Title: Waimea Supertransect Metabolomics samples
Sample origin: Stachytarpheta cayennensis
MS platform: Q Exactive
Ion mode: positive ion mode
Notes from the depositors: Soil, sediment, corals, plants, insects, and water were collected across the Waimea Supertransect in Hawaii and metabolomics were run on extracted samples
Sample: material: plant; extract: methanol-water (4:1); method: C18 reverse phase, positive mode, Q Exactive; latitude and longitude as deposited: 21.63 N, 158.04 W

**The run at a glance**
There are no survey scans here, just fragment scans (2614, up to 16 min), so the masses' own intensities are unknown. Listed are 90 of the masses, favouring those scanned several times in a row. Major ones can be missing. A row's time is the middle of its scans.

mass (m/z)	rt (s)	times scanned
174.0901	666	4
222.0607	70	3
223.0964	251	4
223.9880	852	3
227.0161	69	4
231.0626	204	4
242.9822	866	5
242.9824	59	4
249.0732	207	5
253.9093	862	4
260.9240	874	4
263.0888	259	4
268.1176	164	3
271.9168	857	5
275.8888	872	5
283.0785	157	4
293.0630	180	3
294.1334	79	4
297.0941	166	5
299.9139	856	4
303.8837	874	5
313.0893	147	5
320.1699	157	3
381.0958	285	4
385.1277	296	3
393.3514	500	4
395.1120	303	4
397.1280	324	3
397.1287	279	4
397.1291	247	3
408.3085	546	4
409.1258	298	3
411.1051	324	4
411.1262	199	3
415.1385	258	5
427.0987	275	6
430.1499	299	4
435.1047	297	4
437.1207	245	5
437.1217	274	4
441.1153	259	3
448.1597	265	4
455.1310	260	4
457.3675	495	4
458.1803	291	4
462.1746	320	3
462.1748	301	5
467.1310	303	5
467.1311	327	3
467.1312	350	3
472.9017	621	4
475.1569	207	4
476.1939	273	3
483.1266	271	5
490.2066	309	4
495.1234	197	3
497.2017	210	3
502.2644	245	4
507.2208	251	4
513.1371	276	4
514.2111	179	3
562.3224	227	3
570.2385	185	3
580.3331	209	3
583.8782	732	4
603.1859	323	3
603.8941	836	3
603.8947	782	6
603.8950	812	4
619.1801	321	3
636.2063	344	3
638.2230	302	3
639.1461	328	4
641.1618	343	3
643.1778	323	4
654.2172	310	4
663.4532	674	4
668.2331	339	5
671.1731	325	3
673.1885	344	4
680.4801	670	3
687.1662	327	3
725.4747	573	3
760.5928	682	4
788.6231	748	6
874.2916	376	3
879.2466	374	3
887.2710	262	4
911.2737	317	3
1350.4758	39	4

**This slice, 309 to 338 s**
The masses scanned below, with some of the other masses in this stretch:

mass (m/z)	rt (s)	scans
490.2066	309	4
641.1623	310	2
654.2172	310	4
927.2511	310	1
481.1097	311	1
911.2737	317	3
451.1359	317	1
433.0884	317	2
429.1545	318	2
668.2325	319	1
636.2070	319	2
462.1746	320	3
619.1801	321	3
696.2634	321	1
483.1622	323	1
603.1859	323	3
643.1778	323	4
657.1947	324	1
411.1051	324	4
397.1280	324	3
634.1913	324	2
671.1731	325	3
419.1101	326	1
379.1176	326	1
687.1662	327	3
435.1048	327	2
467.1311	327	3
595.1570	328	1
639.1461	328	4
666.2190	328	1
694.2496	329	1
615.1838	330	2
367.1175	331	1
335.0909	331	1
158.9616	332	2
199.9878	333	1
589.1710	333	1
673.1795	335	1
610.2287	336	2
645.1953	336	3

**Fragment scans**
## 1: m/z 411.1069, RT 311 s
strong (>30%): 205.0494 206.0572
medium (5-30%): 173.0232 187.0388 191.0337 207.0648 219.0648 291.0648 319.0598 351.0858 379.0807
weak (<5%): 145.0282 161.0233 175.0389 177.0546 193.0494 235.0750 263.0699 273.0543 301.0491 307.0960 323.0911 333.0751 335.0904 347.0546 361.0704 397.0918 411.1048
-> Ion formula probably C22H19O8+.

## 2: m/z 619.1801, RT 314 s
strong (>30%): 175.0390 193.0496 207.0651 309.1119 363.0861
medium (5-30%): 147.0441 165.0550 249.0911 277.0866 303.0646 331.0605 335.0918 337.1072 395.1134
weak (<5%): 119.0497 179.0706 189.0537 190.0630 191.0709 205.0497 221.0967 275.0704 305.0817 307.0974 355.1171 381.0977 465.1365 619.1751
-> Ion formula probably C33H31O12+.

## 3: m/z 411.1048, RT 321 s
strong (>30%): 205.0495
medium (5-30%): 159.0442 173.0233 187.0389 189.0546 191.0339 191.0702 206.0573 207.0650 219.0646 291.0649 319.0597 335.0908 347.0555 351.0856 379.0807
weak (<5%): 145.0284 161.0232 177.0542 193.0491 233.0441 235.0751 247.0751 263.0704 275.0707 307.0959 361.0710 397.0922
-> Mass differences fit CH4O to 379.0807.

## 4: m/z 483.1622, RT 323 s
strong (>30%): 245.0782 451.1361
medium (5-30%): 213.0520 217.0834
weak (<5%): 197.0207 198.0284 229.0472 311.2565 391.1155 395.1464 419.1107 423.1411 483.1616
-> Ion formula probably C24H28NaO9+.
Ranked candidates for C24H28O9 [M+Na]+: COC(=O)C=CC1=CC2C(=O)C(OC)(OC)C1C(C(=O)OC)C2c1ccc(OC)c(OC)c1, p=36%; other, p=64%

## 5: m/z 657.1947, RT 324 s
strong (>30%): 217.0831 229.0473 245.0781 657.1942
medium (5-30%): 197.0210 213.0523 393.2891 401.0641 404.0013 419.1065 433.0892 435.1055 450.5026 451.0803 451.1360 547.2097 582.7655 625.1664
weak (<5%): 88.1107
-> Ion formula probably C34H34NaO12+. Another ion of the same compound would help confirm this.

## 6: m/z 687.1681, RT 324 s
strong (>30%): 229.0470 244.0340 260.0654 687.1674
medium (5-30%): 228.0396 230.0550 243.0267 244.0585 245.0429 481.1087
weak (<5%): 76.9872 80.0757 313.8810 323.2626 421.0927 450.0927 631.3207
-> Ion C34H32NaO14+, likely [M+Na]+ of C34H32O14; structure open.

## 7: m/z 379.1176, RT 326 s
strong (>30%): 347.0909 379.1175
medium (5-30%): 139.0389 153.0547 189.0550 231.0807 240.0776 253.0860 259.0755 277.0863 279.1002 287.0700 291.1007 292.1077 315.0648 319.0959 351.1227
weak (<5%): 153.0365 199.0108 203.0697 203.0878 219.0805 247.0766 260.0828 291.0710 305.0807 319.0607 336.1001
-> Mass differences fit CO to 351.1227. Composition C22H19O6+; not identified further.

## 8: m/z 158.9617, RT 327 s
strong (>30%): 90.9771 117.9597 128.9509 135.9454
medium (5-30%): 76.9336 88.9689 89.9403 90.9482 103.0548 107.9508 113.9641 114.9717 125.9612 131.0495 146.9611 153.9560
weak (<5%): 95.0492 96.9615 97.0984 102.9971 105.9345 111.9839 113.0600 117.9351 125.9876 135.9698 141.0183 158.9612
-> Reads as salt cluster ion.

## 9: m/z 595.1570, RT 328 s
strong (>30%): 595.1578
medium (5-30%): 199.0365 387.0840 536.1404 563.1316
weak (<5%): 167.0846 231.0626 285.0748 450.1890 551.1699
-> Mass differences fit CH4O to 563.1316, CO2 to 551.1699. Ion formula probably C32H28NaO10+.

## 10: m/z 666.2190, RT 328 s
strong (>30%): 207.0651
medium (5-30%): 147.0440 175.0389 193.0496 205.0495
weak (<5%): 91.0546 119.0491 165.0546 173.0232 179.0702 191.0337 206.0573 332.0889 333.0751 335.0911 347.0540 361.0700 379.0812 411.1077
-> Ion formula probably C34H36NO13+. Another ion of the same compound would help confirm this.

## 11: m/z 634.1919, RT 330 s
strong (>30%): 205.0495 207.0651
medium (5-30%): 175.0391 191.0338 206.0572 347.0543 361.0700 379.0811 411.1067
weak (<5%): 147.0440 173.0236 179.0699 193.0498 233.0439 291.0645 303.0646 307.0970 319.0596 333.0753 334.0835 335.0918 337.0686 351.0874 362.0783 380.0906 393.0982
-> Ion formula probably C33H32NO12+.

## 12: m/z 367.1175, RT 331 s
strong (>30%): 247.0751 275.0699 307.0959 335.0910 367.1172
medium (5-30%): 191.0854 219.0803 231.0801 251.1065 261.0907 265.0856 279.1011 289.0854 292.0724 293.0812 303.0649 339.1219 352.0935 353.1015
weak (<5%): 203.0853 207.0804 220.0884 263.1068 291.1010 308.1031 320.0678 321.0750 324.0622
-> Ion C21H19O6+, likely [M+H]+ of C21H18O6; structure open.

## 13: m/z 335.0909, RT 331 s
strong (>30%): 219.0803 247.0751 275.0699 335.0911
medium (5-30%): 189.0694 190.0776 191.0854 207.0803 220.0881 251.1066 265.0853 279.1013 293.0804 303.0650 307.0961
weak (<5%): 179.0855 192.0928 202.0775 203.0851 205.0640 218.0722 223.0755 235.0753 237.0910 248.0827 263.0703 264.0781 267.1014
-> Mass differences fit CO to 307.0961, C2H2O to 293.0804, C2H4O2 to 275.0699. Composition C20H15O5+; not identified further.

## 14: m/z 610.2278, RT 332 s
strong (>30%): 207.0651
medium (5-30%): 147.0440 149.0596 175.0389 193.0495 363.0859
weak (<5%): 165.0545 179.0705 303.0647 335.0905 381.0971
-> Ion formula probably C32H36NO11+.

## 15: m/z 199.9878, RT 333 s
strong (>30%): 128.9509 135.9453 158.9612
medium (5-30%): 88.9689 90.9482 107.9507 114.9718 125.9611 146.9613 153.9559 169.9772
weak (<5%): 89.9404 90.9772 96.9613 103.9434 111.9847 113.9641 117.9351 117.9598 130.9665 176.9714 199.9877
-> Reads as inorganic or metal-containing ion.

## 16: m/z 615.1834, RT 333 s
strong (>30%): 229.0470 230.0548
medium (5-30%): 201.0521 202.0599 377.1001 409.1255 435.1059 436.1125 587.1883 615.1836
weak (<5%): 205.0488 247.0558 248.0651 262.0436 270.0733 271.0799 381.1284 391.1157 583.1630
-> Ion formula probably C32H32NaO11+.

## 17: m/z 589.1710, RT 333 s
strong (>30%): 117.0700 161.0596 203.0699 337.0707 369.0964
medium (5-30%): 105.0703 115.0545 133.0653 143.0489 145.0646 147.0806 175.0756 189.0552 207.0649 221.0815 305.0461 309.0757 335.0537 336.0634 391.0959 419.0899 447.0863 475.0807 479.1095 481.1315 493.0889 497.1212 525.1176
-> Low-mass fragments fit 117.0700 C9H9+, 115.0545 C9H7+, 105.0703 C8H9+.

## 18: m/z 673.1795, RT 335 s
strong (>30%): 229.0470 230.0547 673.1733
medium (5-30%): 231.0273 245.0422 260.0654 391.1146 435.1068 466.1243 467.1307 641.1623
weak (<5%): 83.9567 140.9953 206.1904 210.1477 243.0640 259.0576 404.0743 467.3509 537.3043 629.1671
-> Ion formula probably C34H32NaO13+. What was isolated is the M+2 isotope of that ion.

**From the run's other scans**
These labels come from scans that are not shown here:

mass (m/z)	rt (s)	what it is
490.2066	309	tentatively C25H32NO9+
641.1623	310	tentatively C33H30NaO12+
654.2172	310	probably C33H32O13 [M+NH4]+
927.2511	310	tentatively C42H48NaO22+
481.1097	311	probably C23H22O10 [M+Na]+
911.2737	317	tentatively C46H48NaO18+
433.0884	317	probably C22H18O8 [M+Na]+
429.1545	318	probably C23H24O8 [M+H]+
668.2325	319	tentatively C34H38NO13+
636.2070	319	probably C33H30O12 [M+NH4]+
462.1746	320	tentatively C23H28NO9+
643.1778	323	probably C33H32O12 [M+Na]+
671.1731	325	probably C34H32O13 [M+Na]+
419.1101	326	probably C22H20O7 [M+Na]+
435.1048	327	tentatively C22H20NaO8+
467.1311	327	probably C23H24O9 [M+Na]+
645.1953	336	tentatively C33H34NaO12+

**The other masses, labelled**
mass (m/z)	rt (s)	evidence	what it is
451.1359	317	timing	probably [M+Na]+ of the molecule that gives 429.1545 (C23H24O8)
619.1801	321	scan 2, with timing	probably [M+H]+ of the molecule that gives 636.2070 (C33H30O12)
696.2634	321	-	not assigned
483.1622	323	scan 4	tentatively C24H28NaO9+
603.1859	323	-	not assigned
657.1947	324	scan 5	tentatively C34H34NaO12+
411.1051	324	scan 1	tentatively C22H19O8+
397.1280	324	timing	probably [M+H]+ of the molecule that gives 419.1101 (C22H20O7)
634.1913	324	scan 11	tentatively C33H32NO12+
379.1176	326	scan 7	probably C22H19O6+
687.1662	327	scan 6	probably C34H32O14 [M+Na]+
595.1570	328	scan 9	tentatively C32H28NaO10+
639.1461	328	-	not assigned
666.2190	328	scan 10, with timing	probably [M+NH4]+ of the molecule that gives 671.1731 (C34H32O13)
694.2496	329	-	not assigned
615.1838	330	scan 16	tentatively C32H32NaO11+
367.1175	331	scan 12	probably C21H18O6 [M+H]+
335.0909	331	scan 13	C20H15O5+
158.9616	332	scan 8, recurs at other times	probably a salt cluster ion (perhaps background, or a peak's tail)
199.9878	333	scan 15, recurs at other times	probably an inorganic or metal-containing ion (perhaps background, or a peak's tail)
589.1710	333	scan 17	not assigned
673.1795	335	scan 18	perhaps an isotope peak of C34H32NaO13+
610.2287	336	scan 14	tentatively C32H36NO11+

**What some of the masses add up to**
- At 318 s, 2 masses probably come from one molecule, C23H24O8: 429.1545 [M+H]+ and 451.1359 [M+Na]+.
- At 319 s, 2 masses probably come from one molecule, C33H30O12: 636.2070 [M+NH4]+ and 619.1801 [M+H]+.
- At 325 s, 2 masses probably come from one molecule, C34H32O13: 671.1731 [M+Na]+ and 666.2190 [M+NH4]+.
- At 326 s, 2 masses probably come from one molecule, C22H20O7: 419.1101 [M+Na]+ and 397.1280 [M+H]+.